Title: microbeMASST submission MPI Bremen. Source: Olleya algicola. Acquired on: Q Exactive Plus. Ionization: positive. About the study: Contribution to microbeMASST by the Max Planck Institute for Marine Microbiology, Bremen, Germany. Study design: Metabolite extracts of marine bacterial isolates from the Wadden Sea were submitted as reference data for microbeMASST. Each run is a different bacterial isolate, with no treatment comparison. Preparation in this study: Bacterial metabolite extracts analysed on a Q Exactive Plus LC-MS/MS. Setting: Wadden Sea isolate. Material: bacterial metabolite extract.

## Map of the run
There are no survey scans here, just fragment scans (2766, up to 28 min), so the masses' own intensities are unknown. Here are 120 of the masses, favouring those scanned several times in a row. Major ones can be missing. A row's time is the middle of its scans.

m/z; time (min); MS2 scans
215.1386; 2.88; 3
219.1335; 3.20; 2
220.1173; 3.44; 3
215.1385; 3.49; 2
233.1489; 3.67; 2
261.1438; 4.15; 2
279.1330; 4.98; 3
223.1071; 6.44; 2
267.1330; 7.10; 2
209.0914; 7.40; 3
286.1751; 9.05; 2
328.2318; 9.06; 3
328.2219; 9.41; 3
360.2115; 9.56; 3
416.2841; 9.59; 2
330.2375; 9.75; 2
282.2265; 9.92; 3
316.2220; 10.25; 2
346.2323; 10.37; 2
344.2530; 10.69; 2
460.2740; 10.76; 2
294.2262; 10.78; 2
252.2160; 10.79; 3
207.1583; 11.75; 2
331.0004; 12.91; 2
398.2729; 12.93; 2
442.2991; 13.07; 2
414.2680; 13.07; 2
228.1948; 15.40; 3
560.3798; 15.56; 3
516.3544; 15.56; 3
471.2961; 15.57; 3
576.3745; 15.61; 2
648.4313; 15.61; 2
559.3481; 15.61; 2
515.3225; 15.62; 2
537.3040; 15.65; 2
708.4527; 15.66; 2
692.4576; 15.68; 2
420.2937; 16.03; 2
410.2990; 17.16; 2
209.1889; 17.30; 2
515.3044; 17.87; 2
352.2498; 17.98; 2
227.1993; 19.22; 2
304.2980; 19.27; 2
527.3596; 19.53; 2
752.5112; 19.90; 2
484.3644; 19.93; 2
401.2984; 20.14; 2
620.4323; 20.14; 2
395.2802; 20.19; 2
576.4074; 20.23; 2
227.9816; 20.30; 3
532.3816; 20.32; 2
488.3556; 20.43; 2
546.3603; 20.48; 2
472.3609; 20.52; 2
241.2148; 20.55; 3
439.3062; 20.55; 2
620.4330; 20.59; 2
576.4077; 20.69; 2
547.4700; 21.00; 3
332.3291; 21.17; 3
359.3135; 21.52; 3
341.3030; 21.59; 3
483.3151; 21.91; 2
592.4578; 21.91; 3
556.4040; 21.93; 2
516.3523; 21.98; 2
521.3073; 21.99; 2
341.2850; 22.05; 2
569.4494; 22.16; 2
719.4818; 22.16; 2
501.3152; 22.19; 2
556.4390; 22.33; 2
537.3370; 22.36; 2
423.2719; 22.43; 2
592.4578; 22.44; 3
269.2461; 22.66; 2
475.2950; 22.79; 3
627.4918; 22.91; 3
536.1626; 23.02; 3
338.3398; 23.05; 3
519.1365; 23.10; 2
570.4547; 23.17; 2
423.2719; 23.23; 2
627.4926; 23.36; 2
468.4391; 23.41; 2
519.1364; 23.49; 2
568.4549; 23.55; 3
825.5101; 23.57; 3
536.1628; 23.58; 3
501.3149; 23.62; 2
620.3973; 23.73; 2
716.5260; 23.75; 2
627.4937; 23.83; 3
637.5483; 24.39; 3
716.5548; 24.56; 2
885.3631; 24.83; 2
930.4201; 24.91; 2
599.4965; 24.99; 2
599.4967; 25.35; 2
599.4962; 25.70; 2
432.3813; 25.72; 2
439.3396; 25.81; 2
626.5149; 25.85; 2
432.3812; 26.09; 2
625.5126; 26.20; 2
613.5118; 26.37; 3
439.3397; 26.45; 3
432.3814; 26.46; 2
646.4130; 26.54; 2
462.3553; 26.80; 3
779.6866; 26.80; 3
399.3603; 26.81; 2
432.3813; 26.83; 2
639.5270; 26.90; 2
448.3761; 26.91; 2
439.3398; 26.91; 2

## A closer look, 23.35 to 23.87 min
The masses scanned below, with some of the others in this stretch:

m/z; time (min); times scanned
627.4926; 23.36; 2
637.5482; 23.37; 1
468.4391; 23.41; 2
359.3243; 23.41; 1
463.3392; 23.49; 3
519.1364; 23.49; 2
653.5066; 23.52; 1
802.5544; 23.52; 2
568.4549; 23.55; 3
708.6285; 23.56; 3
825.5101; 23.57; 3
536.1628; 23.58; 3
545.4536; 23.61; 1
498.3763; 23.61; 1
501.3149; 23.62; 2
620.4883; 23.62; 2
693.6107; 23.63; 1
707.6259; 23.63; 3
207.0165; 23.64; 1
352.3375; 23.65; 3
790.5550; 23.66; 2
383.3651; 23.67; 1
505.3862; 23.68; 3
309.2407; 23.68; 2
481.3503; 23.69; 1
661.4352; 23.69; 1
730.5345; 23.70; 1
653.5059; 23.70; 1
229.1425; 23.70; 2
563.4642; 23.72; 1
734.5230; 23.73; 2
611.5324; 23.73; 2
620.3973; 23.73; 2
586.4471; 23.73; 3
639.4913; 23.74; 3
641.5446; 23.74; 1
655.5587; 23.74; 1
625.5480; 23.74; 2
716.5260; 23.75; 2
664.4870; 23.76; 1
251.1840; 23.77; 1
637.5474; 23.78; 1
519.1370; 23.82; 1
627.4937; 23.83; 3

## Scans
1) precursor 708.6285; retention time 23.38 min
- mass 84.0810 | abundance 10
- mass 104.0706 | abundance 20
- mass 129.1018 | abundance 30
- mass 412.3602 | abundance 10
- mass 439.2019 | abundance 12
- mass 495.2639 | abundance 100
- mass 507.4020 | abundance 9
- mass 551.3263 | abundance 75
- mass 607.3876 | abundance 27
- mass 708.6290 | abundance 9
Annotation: Tentative composition C43H83N2O5+. The selected precursor is its M+1 isotope peak.

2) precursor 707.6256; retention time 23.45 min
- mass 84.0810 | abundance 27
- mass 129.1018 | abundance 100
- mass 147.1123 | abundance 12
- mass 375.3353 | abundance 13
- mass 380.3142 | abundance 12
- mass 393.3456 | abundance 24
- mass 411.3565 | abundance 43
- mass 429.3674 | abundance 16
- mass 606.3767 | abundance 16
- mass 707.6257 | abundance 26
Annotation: Tentative composition C43H83N2O5+. Estimated probability 0.78.
Annotated peaks:
  707.6257 = C43H83N2O5+ precursor
  429.3674 = C24H49N2O4+
  411.3565 = C24H47N2O3+
  393.3456 = C24H45N2O2+
  380.3142 = C23H42NO3+
  375.3353 = C24H43N2O+
  147.1123 = C6H15N2O2+
  129.1018 = C6H13N2O+
  84.0810 = C5H10N+

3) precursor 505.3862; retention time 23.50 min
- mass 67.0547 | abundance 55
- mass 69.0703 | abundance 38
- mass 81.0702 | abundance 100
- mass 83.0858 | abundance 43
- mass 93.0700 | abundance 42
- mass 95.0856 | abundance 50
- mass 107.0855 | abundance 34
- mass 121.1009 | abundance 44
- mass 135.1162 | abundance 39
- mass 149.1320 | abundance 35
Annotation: Ion formula C31H53O5+; adduct and structure open. Estimated probability 0.93. Class: Glycerolipids.
Annotated peaks:
  149.1320 = C11H17+
  135.1162 = C10H15+
  121.1009 = C9H13+
  107.0855 = C8H11+
  95.0856 = C7H11+
  93.0700 = C7H9+
  83.0858 = C6H11+
  81.0702 = C6H9+
  69.0703 = C5H9+
  67.0547 = C5H7+

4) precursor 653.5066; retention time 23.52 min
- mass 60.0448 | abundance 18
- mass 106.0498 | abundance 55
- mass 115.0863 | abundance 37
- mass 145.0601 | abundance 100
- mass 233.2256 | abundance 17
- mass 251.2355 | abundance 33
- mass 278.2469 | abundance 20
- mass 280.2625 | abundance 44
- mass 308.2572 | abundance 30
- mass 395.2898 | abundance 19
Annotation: Tentatively CCCCCC=CCCCCCCCC(=O)OC(CCCCCCCC)CCCCCCCC(=O)NCC(=O)NC(CO)C(=O)O or a related isomer (C37H68N2O7, [M+H]+). Estimated probability 0.52. Class: Carboxylic acids and derivatives.
Annotated peaks:
  395.2898 = C22H39N2O4+
  308.2572 = C19H34NO2+
  280.2625 = C18H34NO+
  278.2469 = C18H32NO+
  251.2355 = C17H31O+
  233.2256 = C17H29+
  145.0601 = C5H9N2O3+
  115.0863 = C5H11N2O+
  106.0498 = C3H8NO3+
  60.0448 = C2H6NO+

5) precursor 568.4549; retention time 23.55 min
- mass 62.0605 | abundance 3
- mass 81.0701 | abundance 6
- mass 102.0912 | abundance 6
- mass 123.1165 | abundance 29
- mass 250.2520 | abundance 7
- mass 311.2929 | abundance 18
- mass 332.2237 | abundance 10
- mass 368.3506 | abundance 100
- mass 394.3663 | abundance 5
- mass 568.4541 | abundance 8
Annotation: C33H62NO6+; most likely C33H61NO6 as [M+H]+. No structure assigned. Estimated probability 0.96. Class: Fatty Acyls.
Ranked candidates for C33H61NO6 [M+H]+:
  CCCCCCCCCCCCCCCCCC(=O)OCCN1C(C)(C)CC(OC(=O)CCC(=O)O)CC1(C)C (in silico), p=22%
  other, p=78%
Annotated peaks:
  568.4541 = C33H62NO6+ precursor
  394.3663 = C25H48NO2+
  368.3506 = C23H46NO2+
  311.2929 = C20H39O2+
  250.2520 = C17H32N+
  123.1165 = C9H15+
  102.0912 = C5H12NO+
  81.0701 = C6H9+

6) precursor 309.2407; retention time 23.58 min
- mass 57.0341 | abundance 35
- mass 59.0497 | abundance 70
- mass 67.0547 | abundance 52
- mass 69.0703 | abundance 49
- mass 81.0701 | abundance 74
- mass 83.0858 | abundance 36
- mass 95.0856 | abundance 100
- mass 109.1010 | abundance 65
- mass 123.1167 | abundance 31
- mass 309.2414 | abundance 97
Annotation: Ion formula C19H33O3+; adduct and structure open. Estimated probability 1.00.
Annotated peaks:
  309.2414 = C19H33O3+ precursor
  123.1167 = C9H15+
  109.1010 = C8H13+
  95.0856 = C7H11+
  83.0858 = C6H11+
  81.0701 = C6H9+
  69.0703 = C5H9+
  67.0547 = C5H7+
  59.0497 = C3H7O+
  57.0341 = C3H5O+

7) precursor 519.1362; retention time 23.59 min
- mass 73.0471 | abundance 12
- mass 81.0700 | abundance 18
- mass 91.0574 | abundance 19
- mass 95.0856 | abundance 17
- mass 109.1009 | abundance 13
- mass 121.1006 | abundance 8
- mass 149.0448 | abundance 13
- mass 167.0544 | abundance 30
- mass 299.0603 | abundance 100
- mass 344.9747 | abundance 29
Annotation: Likely siloxane background ion. Estimated probability 0.95.

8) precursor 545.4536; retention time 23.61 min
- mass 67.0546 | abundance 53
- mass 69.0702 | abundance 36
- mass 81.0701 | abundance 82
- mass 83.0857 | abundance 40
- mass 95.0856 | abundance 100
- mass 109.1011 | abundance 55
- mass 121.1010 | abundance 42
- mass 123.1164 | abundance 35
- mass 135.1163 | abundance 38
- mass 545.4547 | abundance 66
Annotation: Tentative composition C35H61O4+. Estimated probability 0.70.
Annotated peaks:
  545.4547 = C35H61O4+ precursor
  135.1163 = C10H15+
  123.1164 = C9H15+
  121.1010 = C9H13+
  109.1011 = C8H13+
  95.0856 = C7H11+
  83.0857 = C6H11+
  81.0701 = C6H9+
  69.0702 = C5H9+
  67.0546 = C5H7+

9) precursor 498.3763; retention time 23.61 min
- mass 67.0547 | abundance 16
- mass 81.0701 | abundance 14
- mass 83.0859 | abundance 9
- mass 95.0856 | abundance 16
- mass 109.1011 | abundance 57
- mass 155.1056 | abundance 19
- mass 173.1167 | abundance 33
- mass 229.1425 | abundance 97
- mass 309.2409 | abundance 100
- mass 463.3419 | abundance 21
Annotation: C28H52NO6+; most likely C28H48O6 as [M+NH4]+. No structure assigned. Estimated probability 0.99. Class: Glycerolipids.
Annotated peaks:
  463.3419 = C28H47O5+ (H2O + NH3 lost)
  309.2409 = C19H33O3+
  229.1425 = C12H21O4+
  173.1167 = C9H17O3+
  155.1056 = C9H15O2+
  109.1011 = C8H13+
  95.0856 = C7H11+
  83.0859 = C6H11+
  81.0701 = C6H9+
  67.0547 = C5H7+

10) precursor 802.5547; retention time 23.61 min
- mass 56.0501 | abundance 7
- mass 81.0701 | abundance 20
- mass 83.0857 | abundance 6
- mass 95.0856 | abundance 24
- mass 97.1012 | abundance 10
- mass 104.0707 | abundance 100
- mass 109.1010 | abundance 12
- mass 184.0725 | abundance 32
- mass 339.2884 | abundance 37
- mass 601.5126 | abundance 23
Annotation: A weak lead: PS 37:2, C43H80NO10P, [M+H]+. Estimated probability 0.68.
Annotated peaks:
  339.2884 = C21H39O3+
  184.0725 = C5H15NO4P+
  109.1010 = C8H13+
  104.0707 = C4H10NO2+
  97.1012 = C7H13+
  95.0856 = C7H11+
  83.0857 = C6H11+
  81.0701 = C6H9+
  56.0501 = C3H6N+

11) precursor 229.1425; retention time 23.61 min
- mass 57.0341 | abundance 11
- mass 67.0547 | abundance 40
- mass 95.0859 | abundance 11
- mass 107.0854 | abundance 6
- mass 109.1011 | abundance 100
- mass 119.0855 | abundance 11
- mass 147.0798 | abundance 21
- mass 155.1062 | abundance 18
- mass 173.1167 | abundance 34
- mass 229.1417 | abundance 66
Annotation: C12H21O4+; most likely C12H20O4 as [M+H]+. No structure assigned. Estimated probability 0.93.
Annotated peaks:
  229.1417 = C12H21O4+ precursor
  173.1167 = C9H17O3+ (C3H4O lost)
  155.1062 = C9H15O2+ (C3H6O2 lost)
  147.0798 = C10H11O+
  119.0855 = C9H11+
  109.1011 = C8H13+
  107.0854 = C8H11+
  95.0859 = C7H11+
  67.0547 = C5H7+
  57.0341 = C3H5O+

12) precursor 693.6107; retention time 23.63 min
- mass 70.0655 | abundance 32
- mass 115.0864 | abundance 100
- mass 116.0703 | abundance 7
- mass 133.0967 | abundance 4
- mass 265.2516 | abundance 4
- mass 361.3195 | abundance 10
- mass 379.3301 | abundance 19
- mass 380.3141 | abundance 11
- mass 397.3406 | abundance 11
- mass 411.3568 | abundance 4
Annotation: C42H81N2O5+; most likely C42H80N2O5 as [M+H]+. No structure assigned. Estimated probability 0.98. Class: Carboxylic acids and derivatives.
Ranked candidates for C42H80N2O5 [M+H]+:
  CCCCCCCCCCCCCCCC(CC(=O)NC(CCCN)C(=O)O)OC(=O)CCCCCCCCCC1CC1CCCCCC, p=24%
  CCCCCCCCCC=CCCCCCCCC(=O)OC(CCCCCCCCC)CCCCCCCC(=O)NC(CCCN)C(=O)O, p=3%
  CCCCCCCCC=CCCCCCCCCC(=O)OC(CCCCCCCCCCCCCCC)CC(=O)NC(CCCN)C(=O)O (in silico), p=3%
  other, p=70%
Annotated peaks:
  397.3406 = C23H45N2O3+
  380.3141 = C23H42NO3+
  379.3301 = C23H43N2O2+
  361.3195 = C23H41N2O+
  116.0703 = C5H10NO2+
  115.0864 = C5H11N2O+
  70.0655 = C4H8N+

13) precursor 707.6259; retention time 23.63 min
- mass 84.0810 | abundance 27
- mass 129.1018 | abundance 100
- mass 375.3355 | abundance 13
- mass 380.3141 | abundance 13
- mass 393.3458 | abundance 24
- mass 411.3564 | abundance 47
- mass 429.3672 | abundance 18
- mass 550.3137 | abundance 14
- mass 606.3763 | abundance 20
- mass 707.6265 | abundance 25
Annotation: Tentative composition C43H83N2O5+. Estimated probability 0.78.
Annotated peaks:
  707.6265 = C43H83N2O5+ precursor
  429.3672 = C24H49N2O4+
  411.3564 = C24H47N2O3+
  393.3458 = C24H45N2O2+
  380.3141 = C23H42NO3+
  375.3355 = C24H43N2O+
  129.1018 = C6H13N2O+
  84.0810 = C5H10N+

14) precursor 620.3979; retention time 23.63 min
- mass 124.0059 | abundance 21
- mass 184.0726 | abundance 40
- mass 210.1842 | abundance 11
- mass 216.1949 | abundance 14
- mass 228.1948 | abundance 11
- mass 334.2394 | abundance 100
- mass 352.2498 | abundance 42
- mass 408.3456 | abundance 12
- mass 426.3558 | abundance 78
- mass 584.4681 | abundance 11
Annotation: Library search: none. No formula scored well.

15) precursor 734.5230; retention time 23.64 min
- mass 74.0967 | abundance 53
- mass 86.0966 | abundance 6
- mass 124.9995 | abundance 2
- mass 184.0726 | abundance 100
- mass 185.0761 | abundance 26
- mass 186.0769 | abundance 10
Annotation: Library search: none. No formula scored well. Low-mass fragments fit 86.0966 C5H12N+, 74.0967 C4H12N+.

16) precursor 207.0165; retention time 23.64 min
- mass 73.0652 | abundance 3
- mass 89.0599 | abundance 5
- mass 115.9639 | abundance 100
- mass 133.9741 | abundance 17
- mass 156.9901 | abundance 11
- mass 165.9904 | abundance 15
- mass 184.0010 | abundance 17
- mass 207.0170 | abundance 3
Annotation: Likely inorganic or metal-containing ion. Estimated probability 0.80.

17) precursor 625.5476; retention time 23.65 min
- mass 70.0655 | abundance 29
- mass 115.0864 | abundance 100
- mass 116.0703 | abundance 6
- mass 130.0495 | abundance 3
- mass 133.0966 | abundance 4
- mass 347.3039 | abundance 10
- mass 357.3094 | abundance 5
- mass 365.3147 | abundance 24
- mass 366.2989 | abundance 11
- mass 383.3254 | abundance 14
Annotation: C37H73N2O5+; most likely C37H72N2O5 as [M+H]+. No structure assigned. Estimated probability 1.00. Class: Carboxylic acids and derivatives.
Ranked candidates for C37H72N2O5 [M+H]+:
  Ornithine-containing lipid, CC(C)CCCCCCCCCCCC(=O)OC(CCCCCCCCCCCC(C)C)CC(=O)NC(CCCN)C(=O)O, p=15%
  CCCCCCCCCCCCCCC(CC(=O)NC(CCCN)C(=O)O)OC(=O)CCCCCCCCCCCC(C)C (in silico), p=6%
  CCCCCCCCCCCCCCC(=O)OC(CCCCCCCCCCCCCC)CC(=O)NC(CCCN)C(=O)O (in silico), p=3%
  other, p=76%
Annotated peaks:
  383.3254 = C22H43N2O3+
  366.2989 = C22H40NO3+
  365.3147 = C22H41N2O2+
  357.3094 = C20H41N2O3+
  133.0966 = C5H13N2O2+
  116.0703 = C5H10NO2+
  115.0864 = C5H11N2O+
  70.0655 = C4H8N+

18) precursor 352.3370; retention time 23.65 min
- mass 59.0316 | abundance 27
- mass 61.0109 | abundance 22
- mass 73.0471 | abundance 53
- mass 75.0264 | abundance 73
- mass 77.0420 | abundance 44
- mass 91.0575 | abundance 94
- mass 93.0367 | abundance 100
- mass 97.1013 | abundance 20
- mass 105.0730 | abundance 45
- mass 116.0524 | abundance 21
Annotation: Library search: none. No formula scored well. Low-mass fragments fit 97.1013 C7H13+.

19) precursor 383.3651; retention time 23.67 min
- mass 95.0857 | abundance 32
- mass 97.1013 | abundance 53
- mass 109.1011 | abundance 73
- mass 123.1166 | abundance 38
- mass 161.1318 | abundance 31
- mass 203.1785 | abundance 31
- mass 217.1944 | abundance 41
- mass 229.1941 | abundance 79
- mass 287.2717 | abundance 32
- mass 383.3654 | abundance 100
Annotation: Ion formula C28H47+; adduct and structure open. Estimated probability 0.97.
Annotated peaks:
  383.3654 = C28H47+ precursor
  287.2717 = C21H35+ (C7H12 lost)
  229.1941 = C17H25+
  217.1944 = C16H25+
  203.1785 = C15H23+
  161.1318 = C12H17+
  123.1166 = C9H15+
  109.1011 = C8H13+
  97.1013 = C7H13+
  95.0857 = C7H11+

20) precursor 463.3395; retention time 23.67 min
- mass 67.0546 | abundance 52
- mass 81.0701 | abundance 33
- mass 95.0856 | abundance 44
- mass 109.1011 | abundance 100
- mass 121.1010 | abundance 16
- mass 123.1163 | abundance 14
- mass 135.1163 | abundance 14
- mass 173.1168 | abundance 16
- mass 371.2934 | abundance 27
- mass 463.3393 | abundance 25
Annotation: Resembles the [M+H]+ spectrum of Methyl Deoxycholate (COC(=O)CCC(C)C1CCC2C3CCC4CC(O)CCC4(C)C3CC(O)C12C, m/z 407.3156); the precursor differs by +C3H4O. Ion C28H47O5+, neutral C28H46O5. The scaffold is a hypothesis.
Annotated peaks:
  463.3393 = C28H47O5+ precursor
  135.1163 = C10H15+
  123.1163 = C9H15+
  121.1010 = C9H13+
  109.1011 = C8H13+
  95.0856 = C7H11+
  81.0701 = C6H9+
  67.0546 = C5H7+

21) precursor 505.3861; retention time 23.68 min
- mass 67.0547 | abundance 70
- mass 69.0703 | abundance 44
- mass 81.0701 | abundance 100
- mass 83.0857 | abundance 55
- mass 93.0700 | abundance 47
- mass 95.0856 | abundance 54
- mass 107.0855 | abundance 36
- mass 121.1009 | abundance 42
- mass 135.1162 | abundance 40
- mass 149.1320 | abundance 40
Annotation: Ion formula C31H53O5+; adduct and structure open. Estimated probability 0.93. Class: Glycerolipids. May be an in-source fragment.
Annotated peaks:
  149.1320 = C11H17+
  135.1162 = C10H15+
  121.1009 = C9H13+
  107.0855 = C8H11+
  95.0856 = C7H11+
  93.0700 = C7H9+
  83.0857 = C6H11+
  81.0701 = C6H9+
  69.0703 = C5H9+
  67.0547 = C5H7+

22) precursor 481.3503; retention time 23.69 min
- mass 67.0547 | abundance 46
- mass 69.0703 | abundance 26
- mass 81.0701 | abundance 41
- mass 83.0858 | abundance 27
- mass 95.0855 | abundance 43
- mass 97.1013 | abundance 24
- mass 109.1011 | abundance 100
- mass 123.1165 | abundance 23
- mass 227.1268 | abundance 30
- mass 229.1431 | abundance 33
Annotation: Ion formula C28H49O6+; adduct and structure open. Estimated probability 0.94.
Annotated peaks:
  229.1431 = C12H21O4+
  227.1268 = C12H19O4+
  123.1165 = C9H15+
  109.1011 = C8H13+
  97.1013 = C7H13+
  95.0855 = C7H11+
  83.0858 = C6H11+
  81.0701 = C6H9+
  69.0703 = C5H9+
  67.0547 = C5H7+

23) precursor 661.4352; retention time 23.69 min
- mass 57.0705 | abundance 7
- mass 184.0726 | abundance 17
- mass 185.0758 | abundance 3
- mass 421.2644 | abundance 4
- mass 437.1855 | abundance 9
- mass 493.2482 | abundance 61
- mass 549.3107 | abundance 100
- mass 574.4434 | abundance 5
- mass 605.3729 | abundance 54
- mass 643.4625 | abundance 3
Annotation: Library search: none. No formula scored well. Precursor loses C4H8 to 605.3729. Low-mass fragments fit 57.0705 C4H9+.

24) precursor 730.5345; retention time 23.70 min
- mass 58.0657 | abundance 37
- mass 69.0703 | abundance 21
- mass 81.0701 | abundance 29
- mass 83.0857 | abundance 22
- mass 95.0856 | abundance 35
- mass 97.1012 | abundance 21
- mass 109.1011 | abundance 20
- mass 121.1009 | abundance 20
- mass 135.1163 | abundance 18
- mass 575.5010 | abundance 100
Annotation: C40H77NO8P+; most likely C40H76NO8P as [M+H]+. No structure assigned. Estimated probability 0.99. Class: Glycerophospholipids.
Ranked candidates for C40H76NO8P [M+H]+:
  PE-NMe(18:1(11Z)/16:1(9Z)), CCCCCCC=CCCCCCCCCCC(=O)OCC(COP(=O)(O)OCCNC)OC(=O)CCCCCCCC=CCCCCCC, p=17%
  PE-NMe(16:1(9Z)/18:1(9Z)), CCCCCCC=CCCCCCCCC(=O)OCC(COP(=O)(O)OCCNC)OC(=O)CCCCCCCC=CCCCCCCCC, p=15%
  other, p=68%
Annotated peaks:
  575.5010 = C37H67O4+
  135.1163 = C10H15+
  121.1009 = C9H13+
  109.1011 = C8H13+
  97.1012 = C7H13+
  95.0856 = C7H11+
  83.0857 = C6H11+
  81.0701 = C6H9+
  69.0703 = C5H9+
  58.0657 = C3H8N+

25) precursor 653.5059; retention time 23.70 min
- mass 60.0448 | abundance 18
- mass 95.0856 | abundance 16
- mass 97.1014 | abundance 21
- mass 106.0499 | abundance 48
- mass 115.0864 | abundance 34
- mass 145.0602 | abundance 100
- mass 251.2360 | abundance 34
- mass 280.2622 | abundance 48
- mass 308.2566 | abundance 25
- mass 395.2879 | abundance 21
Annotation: Tentatively CCCCCC=CCCCCCCCC(=O)OC(CCCCCCCC)CCCCCCCC(=O)NCC(=O)NC(CO)C(=O)O or a related isomer (C37H68N2O7, [M+H]+). Estimated probability 0.52. Class: Carboxylic acids and derivatives.
Annotated peaks:
  308.2566 = C19H34NO2+
  280.2622 = C18H34NO+
  251.2360 = C17H31O+
  145.0602 = C5H9N2O3+
  115.0864 = C5H11N2O+
  106.0499 = C3H8NO3+
  97.1014 = C7H13+
  95.0856 = C7H11+
  60.0448 = C2H6NO+

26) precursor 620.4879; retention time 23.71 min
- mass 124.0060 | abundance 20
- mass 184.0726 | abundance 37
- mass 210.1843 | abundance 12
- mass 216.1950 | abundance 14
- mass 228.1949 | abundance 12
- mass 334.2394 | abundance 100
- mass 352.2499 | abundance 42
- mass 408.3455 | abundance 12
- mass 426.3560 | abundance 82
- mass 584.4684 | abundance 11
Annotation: Ion C34H70NO6S+; neutral C34H69NO6S, RDBE 1; structure open.
Annotated peaks:
  584.4684 = C34H66NO4S+ (2 H2O lost)
  426.3560 = C25H48NO4+
  352.2499 = C17H38NO4S+
  334.2394 = C17H36NO3S+
  228.1949 = C13H26NO2+
  216.1950 = C12H26NO2+
  210.1843 = C13H24NO+
  124.0060 = C2H6NO3S+

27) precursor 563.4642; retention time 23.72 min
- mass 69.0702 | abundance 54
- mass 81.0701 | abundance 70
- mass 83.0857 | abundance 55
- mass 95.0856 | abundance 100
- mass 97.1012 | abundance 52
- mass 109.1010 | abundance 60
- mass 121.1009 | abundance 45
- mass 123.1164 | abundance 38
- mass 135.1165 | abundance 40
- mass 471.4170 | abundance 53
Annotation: Tentative composition C35H63O5+. Estimated probability 0.79.
Annotated peaks:
  471.4170 = C32H55O2+ (C3H8O3 lost)
  135.1165 = C10H15+
  123.1164 = C9H15+
  121.1009 = C9H13+
  109.1010 = C8H13+
  97.1012 = C7H13+
  95.0856 = C7H11+
  83.0857 = C6H11+
  81.0701 = C6H9+
  69.0702 = C5H9+

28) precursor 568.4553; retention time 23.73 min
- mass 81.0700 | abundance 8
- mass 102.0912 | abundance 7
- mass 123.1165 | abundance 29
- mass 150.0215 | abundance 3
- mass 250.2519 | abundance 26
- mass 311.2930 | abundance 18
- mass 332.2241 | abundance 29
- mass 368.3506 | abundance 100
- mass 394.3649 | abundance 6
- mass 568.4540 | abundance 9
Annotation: C33H62NO6+; most likely C33H61NO6 as [M+H]+. No structure assigned. Estimated probability 0.93. Class: Fatty Acyls.
Ranked candidates for C33H61NO6 [M+H]+:
  CCCCCCCCCCCCCCCCCC(=O)OCCN1C(C)(C)CC(OC(=O)CCC(=O)O)CC1(C)C (in silico), p=22%
  other, p=78%
Annotated peaks:
  568.4540 = C33H62NO6+ precursor
  368.3506 = C23H46NO2+
  311.2930 = C20H39O2+
  250.2519 = C17H32N+
  123.1165 = C9H15+
  102.0912 = C5H12NO+
  81.0700 = C6H9+

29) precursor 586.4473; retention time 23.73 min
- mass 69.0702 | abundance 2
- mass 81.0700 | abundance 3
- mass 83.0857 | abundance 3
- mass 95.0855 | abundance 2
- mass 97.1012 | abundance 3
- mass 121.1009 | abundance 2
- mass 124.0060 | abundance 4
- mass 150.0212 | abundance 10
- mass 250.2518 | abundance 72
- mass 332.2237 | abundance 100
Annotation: Ion formula C33H64NO5S+; adduct and structure open. Estimated probability 0.97. Class: Fatty Acyls.
Ranked candidates:
  CC(C)CCCCCCCCCC=CC(O)C(CS(=O)(=O)O)NC(=O)C(O)CCCCCCCCCCCC(C)C as [M+H-H2O]+ (in silico), p=17%
  CCCCCCC=CCCCCCCCC(=O)NC(CS(=O)(=O)O)C(O)C=CCCCCCCCCCCCC as [M+H]+, p=6%
  other, p=77%
Annotated peaks:
  332.2237 = C17H34NO3S+
  250.2518 = C17H32N+
  150.0212 = C4H8NO3S+

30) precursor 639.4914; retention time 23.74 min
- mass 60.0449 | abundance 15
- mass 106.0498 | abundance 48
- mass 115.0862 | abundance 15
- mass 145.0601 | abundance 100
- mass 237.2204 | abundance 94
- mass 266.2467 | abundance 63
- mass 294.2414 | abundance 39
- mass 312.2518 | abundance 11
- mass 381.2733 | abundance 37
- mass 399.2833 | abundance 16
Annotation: C36H67N2O7+; most likely C36H66N2O7 as [M+H]+. No structure assigned. Estimated probability 1.00. Class: Carboxylic acids and derivatives.
Annotated peaks:
  399.2833 = C21H39N2O5+
  381.2733 = C21H37N2O4+
  312.2518 = C18H34NO3+
  294.2414 = C18H32NO2+
  266.2467 = C17H32NO+
  237.2204 = C16H29O+
  145.0601 = C5H9N2O3+
  115.0862 = C5H11N2O+
  106.0498 = C3H8NO3+
  60.0449 = C2H6NO+

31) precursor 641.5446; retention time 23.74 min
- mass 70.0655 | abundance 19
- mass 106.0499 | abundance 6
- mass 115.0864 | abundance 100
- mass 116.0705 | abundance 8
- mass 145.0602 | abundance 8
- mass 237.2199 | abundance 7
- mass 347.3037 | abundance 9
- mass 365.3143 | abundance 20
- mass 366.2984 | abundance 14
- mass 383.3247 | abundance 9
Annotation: C37H73N2O6+; most likely C37H72N2O6 as [M+H]+. No structure assigned. Estimated probability 0.91. Class: Carboxylic acids and derivatives.
Ranked candidates for C37H72N2O6 [M+H]+:
  CC(C)CCCCCCCCCCCC(CC(=O)NC(CCCN)C(=O)O)OC(=O)CC(O)CCCCCCCCCC(C)C (in silico), p=12%
  CC(C)CCCCCCCCCCCC(O)CC(=O)NC(CCCN)C(=O)OC(CCCCCCCCCC(C)C)CC(=O)O (in silico), p=4%
  other, p=84%
Annotated peaks:
  383.3247 = C22H43N2O3+
  366.2984 = C22H40NO3+
  365.3143 = C22H41N2O2+
  347.3037 = C22H39N2O+
  237.2199 = C16H29O+
  145.0602 = C5H9N2O3+
  116.0705 = C5H10NO2+
  115.0864 = C5H11N2O+
  106.0499 = C3H8NO3+
  70.0655 = C4H8N+

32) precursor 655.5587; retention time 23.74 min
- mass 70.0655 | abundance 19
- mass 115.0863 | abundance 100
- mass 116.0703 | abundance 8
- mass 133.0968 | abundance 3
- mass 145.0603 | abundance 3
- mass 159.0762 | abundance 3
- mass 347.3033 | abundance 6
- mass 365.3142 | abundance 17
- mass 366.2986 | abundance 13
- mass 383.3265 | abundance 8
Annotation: C38H75N2O6+; most likely C38H74N2O6 as [M+H]+. No structure assigned. Estimated probability 0.96. Class: Carboxylic acids and derivatives.
Ranked candidates for C38H74N2O6 [M+H]+:
  CC(C)CCCCCCCCCCCC(CC(=O)NC(CCCN)C(=O)O)OC(=O)CC(O)CCCCCCCCCCC(C)C (in silico), p=9%
  CC(C)CCCCCCCCCCCC(O)CC(=O)NC(CCCN)C(=O)OC(CCCCCCCCCCC(C)C)CC(=O)O (in silico), p=7%
  other, p=84%
Annotated peaks:
  383.3265 = C22H43N2O3+
  366.2986 = C22H40NO3+
  365.3142 = C22H41N2O2+
  116.0703 = C5H10NO2+
  115.0863 = C5H11N2O+
  70.0655 = C4H8N+

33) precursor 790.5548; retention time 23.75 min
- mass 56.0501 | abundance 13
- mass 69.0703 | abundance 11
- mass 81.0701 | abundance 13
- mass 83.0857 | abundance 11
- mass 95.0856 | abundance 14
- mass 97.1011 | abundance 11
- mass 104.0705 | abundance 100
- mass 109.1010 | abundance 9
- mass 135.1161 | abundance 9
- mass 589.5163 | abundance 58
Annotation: Likely the lipid PS 36:1 (C42H80NO10P, [M+H]+). Estimated probability 0.85.
Annotated peaks:
  589.5163 = C38H69O4+
  135.1161 = C10H15+
  109.1010 = C8H13+
  104.0705 = C4H10NO2+
  97.1011 = C7H13+
  95.0856 = C7H11+
  83.0857 = C6H11+
  81.0701 = C6H9+
  69.0703 = C5H9+
  56.0501 = C3H6N+

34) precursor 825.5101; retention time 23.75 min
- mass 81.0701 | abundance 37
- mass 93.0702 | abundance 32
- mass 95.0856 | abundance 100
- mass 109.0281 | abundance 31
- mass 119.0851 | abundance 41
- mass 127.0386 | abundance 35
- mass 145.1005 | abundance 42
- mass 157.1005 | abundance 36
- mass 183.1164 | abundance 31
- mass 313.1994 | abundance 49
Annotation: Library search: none. No formula scored well. Low-mass fragments fit 157.1005 C12H13+, 145.1005 C11H13+, 119.0851 C9H11+, 95.0856 C7H11+, 93.0702 C7H9+, 81.0701 C6H9+.

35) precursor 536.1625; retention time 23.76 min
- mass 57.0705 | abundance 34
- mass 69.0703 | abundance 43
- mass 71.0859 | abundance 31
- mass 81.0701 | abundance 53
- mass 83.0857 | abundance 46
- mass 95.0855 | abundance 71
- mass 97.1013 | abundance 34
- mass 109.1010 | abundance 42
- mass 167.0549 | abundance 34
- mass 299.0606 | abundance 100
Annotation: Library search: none. No formula scored well. Low-mass fragments fit 109.1010 C8H13+, 97.1013 C7H13+, 95.0855 C7H11+, 83.0857 C6H11+, 81.0701 C6H9+, 71.0859 C5H11+, 69.0703 C5H9+, 57.0705 C4H9+.

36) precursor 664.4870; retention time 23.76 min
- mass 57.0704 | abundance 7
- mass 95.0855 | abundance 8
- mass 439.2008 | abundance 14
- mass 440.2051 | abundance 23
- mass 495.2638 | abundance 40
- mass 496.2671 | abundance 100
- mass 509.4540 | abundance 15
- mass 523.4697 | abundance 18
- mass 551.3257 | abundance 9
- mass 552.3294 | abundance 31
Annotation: Ion formula C35H71NO8P+; adduct and structure open. Much of the strong signal is not assigned to this ion.

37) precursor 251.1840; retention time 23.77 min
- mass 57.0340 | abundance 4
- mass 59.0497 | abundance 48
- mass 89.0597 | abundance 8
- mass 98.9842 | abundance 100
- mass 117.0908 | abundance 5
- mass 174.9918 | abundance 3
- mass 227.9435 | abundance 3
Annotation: Ion formula C12H27O5+; adduct and structure open. Much of the strong signal is not assigned to this ion.

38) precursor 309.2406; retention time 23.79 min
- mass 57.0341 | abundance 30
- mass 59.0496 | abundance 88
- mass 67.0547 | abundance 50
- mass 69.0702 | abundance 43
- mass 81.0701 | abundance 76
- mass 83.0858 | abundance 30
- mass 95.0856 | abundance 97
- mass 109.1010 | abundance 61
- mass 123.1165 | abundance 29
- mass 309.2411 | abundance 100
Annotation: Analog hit: MG 18:1 | [M+H-H2O]+ | delta -30.0470 | -C2H6. Ion formula C19H33O3+. The formula is firmer than the structure.
Annotated peaks:
  309.2411 = C19H33O3+ precursor
  123.1165 = C9H15+
  109.1010 = C8H13+
  95.0856 = C7H11+
  83.0858 = C6H11+
  81.0701 = C6H9+
  69.0702 = C5H9+
  67.0547 = C5H7+
  57.0341 = C3H5O+

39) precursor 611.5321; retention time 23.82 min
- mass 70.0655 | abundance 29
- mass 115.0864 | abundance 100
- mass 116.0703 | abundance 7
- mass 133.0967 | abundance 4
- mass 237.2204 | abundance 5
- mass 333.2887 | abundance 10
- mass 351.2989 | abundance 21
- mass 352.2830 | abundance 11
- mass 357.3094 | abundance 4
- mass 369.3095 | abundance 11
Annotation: Level 3: related to the [M+H]+ ion of a known compound, CCCCCCCCCCCCCCC(=O)OC(CCCCCCC)CCCCCCC(=O)NC(CCCN)C(=O)O, with +CH2 (+14.0157 Da). That gives C36H70N2O5 ([M+H]+). Reads as one more CH2 (methylated form or homolog). The scaffold is a hypothesis.
Annotated peaks:
  369.3095 = C21H41N2O3+
  357.3094 = C20H41N2O3+
  352.2830 = C21H38NO3+
  351.2989 = C21H39N2O2+
  333.2887 = C21H37N2O+
  237.2204 = C16H29O+
  133.0967 = C5H13N2O2+
  116.0703 = C5H10NO2+
  115.0864 = C5H11N2O+
  70.0655 = C4H8N+

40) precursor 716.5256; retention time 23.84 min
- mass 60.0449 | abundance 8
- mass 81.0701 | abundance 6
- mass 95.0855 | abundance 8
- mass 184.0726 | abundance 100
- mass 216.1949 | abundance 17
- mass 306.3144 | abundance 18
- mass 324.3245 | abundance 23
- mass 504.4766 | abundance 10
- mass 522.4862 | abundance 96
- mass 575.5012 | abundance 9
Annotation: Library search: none. No formula scored well. Low-mass fragments fit 95.0855 C7H11+, 81.0701 C6H9+, 60.0449 C2H6NO+.

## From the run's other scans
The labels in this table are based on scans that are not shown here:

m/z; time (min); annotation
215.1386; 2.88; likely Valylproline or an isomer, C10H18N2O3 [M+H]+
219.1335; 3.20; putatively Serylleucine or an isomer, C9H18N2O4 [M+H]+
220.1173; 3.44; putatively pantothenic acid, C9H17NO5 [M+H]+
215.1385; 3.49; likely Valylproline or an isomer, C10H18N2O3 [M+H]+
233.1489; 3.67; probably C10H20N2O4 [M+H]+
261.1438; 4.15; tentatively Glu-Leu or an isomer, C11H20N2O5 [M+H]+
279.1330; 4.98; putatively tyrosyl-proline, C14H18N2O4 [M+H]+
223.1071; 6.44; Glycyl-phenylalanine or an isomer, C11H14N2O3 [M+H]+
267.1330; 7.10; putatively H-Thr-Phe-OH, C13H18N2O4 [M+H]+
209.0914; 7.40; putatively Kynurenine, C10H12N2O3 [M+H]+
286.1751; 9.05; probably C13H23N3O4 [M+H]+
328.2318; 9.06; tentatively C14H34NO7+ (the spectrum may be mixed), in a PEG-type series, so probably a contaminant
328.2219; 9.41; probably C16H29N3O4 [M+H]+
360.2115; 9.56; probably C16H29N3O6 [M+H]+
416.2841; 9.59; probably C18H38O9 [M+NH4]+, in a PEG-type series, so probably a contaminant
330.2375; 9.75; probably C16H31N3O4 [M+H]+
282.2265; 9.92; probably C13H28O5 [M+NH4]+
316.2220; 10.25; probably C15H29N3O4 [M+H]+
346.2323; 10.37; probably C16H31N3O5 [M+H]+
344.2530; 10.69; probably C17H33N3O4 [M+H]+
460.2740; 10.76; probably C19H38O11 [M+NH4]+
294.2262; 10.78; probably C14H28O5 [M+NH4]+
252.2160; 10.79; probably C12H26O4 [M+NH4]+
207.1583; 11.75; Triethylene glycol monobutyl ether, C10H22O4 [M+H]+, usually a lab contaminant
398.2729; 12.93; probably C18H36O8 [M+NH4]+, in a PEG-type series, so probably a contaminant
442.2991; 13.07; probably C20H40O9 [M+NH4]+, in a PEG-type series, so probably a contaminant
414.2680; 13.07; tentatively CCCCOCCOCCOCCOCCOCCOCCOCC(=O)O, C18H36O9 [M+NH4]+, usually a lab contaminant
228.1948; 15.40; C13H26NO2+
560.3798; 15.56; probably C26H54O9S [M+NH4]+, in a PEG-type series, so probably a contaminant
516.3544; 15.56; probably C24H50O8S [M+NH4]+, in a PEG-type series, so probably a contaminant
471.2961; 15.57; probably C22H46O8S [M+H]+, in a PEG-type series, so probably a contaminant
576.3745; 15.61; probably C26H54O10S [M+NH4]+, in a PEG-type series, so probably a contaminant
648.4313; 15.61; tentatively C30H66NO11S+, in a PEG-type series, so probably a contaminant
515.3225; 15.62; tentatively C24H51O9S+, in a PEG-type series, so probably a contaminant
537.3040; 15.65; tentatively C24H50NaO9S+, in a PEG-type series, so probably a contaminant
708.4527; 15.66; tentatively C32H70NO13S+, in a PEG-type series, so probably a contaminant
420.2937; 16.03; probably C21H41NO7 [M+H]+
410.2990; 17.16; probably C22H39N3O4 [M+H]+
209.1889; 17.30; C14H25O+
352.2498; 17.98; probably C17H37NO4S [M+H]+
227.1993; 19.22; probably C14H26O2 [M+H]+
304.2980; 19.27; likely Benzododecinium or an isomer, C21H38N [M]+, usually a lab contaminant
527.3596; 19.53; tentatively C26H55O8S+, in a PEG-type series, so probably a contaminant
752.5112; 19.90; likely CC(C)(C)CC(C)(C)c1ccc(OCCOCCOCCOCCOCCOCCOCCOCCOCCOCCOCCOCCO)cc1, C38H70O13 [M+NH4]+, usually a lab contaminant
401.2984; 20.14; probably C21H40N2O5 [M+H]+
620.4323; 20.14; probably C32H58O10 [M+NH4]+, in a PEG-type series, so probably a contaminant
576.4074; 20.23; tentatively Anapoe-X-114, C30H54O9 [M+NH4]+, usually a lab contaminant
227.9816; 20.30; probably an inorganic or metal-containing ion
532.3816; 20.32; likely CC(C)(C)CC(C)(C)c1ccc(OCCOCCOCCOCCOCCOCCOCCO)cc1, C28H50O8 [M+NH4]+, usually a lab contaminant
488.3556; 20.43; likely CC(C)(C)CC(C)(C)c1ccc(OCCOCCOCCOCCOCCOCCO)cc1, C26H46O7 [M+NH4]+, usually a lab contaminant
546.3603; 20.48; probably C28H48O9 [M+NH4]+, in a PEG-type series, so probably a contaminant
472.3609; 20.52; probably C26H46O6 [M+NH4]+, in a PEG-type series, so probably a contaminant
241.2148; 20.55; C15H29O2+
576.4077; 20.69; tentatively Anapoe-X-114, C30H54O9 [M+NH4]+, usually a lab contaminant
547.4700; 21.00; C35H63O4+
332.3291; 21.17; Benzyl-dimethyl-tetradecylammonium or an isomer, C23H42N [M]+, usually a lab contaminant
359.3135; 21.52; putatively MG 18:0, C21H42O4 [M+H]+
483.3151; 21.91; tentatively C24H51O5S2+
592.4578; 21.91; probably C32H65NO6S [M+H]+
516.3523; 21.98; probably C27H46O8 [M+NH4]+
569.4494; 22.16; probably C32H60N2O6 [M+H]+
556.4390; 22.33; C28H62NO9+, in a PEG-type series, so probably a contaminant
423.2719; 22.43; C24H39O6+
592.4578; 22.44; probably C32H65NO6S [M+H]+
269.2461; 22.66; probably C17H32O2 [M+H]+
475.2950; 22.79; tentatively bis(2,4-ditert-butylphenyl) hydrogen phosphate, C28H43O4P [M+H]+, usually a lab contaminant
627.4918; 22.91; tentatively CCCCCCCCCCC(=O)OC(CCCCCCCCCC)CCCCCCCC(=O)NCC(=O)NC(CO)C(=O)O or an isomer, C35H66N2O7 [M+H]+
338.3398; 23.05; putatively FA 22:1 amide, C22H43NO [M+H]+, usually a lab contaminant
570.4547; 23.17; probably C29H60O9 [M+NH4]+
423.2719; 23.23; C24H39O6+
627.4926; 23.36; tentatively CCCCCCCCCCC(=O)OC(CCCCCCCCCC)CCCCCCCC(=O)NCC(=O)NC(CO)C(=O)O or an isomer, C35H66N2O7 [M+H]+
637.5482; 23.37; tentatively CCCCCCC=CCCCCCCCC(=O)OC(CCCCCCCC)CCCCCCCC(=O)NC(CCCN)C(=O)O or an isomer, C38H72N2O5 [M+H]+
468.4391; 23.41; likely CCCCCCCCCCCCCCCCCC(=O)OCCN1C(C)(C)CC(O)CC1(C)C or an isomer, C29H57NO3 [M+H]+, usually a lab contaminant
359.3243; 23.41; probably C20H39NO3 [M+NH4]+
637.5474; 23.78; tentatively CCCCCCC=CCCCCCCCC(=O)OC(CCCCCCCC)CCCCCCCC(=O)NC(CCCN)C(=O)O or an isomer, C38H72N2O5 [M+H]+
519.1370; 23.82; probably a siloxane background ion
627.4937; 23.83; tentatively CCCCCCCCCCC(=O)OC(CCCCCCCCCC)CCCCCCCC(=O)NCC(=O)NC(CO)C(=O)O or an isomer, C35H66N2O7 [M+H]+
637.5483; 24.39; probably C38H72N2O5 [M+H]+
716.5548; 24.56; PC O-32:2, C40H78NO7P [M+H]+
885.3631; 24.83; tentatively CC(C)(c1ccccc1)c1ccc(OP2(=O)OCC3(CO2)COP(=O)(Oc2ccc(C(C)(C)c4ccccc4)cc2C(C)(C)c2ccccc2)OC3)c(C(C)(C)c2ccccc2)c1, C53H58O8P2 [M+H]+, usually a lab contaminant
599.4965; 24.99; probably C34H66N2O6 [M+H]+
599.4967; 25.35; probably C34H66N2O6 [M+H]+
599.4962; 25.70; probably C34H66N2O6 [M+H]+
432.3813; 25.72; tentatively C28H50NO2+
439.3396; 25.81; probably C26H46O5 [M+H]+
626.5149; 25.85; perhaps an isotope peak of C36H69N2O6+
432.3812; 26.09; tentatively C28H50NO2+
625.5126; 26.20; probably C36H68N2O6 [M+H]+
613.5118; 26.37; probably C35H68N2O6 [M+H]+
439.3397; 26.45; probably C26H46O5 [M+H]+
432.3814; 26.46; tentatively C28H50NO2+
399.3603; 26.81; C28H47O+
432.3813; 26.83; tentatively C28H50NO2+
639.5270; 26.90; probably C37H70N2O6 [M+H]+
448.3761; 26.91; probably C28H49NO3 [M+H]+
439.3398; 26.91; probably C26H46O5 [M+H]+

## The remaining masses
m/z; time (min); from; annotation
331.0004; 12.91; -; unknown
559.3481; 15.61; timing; probably [M+H]+ of the molecule that gives 576.3745 (C26H54O10S), in a PEG-type series, so probably a contaminant
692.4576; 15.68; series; probably a PEG-type polymer or detergent, in a series with steps of C2H4O
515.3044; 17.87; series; probably a PEG-type polymer or detergent, in a series with steps of C2H4O
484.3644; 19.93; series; probably a PEG-type polymer or detergent, in a series with steps of C2H4O
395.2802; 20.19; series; probably a PEG-type polymer or detergent, in a series with steps of C2H4O
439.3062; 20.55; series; probably a PEG-type polymer or detergent, in a series with steps of C2H4O
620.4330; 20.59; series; probably a PEG-type polymer or detergent, in a series with steps of C2H4O
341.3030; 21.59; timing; probably [M+H-H2O]+ of the molecule that gives 359.3135 (putatively MG 18:0)
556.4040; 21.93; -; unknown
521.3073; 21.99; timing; probably [M+Na]+ of the molecule that gives 516.3523 (C27H46O8)
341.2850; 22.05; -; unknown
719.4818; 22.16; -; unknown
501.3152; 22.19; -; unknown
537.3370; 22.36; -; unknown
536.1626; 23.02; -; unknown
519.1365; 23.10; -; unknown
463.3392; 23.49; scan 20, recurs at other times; probably C28H46O5 [M+H]+ (perhaps background, or a peak's tail)
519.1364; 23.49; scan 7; probably a siloxane background ion
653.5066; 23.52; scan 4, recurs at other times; tentatively CCCCCC=CCCCCCCCC(=O)OC(CCCCCCCC)CCCCCCCC(=O)NCC(=O)NC(CO)C(=O)O or an isomer, C37H68N2O7 [M+H]+ (perhaps background, or a peak's tail)
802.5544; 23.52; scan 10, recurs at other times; tentatively PS 37:2, C43H80NO10P [M+H]+ (perhaps background, or a peak's tail)
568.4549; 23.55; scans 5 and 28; probably C33H61NO6 [M+H]+
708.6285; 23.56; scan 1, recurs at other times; perhaps an isotope peak of C43H83N2O5+ (perhaps background, or a peak's tail)
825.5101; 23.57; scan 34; unknown
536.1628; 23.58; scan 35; unknown
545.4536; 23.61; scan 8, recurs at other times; tentatively C35H61O4+ (perhaps background, or a peak's tail)
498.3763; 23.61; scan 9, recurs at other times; probably C28H48O6 [M+NH4]+ (perhaps background, or a peak's tail)
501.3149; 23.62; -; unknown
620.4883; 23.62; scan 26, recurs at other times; C34H70NO6S+ (perhaps background, or a peak's tail)
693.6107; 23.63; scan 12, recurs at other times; probably C42H80N2O5 [M+H]+ (perhaps background, or a peak's tail)
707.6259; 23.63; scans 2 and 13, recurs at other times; tentatively C43H83N2O5+ (perhaps background, or a peak's tail)
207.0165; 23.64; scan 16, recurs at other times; probably an inorganic or metal-containing ion (perhaps background, or a peak's tail)
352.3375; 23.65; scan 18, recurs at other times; unknown (perhaps background, or a peak's tail)
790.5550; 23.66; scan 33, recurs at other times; likely PS 36:1, C42H80NO10P [M+H]+ (perhaps background, or a peak's tail)
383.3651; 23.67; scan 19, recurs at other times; C28H47+ (perhaps background, or a peak's tail)
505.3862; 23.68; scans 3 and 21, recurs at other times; C31H53O5+ (perhaps background, or a peak's tail)
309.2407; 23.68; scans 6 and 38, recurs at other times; C19H33O3+ (perhaps background, or a peak's tail)
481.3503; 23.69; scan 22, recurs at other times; C28H49O6+ (perhaps background, or a peak's tail)
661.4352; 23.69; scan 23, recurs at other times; unknown (perhaps background, or a peak's tail)
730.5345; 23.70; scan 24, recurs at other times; probably C40H76NO8P [M+H]+ (perhaps background, or a peak's tail)
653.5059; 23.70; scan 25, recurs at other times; tentatively CCCCCC=CCCCCCCCC(=O)OC(CCCCCCCC)CCCCCCCC(=O)NCC(=O)NC(CO)C(=O)O or an isomer, C37H68N2O7 [M+H]+ (perhaps background, or a peak's tail)
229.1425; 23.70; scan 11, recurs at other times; probably C12H20O4 [M+H]+ (perhaps background, or a peak's tail)
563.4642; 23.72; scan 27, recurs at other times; tentatively C35H63O5+ (perhaps background, or a peak's tail)
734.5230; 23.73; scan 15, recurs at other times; unknown (perhaps background, or a peak's tail)
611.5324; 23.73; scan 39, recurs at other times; probably C36H70N2O5 [M+H]+ (perhaps background, or a peak's tail)
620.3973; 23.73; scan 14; unknown
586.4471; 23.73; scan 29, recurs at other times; C33H64NO5S+ (perhaps background, or a peak's tail)
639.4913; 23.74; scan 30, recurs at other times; probably C36H66N2O7 [M+H]+ (perhaps background, or a peak's tail)
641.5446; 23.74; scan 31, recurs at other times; probably C37H72N2O6 [M+H]+ (perhaps background, or a peak's tail)
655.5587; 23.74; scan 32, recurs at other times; probably C38H74N2O6 [M+H]+ (perhaps background, or a peak's tail)
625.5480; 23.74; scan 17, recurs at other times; probably C37H72N2O5 [M+H]+ (perhaps background, or a peak's tail)
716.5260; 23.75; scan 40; unknown
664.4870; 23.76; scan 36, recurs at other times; probably C35H71NO8P+ (the spectrum may be mixed) (perhaps background, or a peak's tail)
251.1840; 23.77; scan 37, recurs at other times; probably C12H27O5+ (the spectrum may be mixed) (perhaps background, or a peak's tail)
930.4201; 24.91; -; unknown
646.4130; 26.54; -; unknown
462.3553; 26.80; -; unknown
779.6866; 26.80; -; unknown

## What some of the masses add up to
- At 15.61 min, 2 masses probably come from one molecule, C26H54O10S, in a PEG-type series, so probably a contaminant: 576.3745 [M+NH4]+ and 559.3481 [M+H]+.
- At 21.52 min, 2 masses probably come from one molecule, putatively MG 18:0 (C21H42O4): 359.3135 [M+H]+ and 341.3030 [M+H-H2O]+.
- At 21.98 min, 2 masses probably come from one molecule, C27H46O8: 516.3523 [M+NH4]+ and 521.3073 [M+Na]+.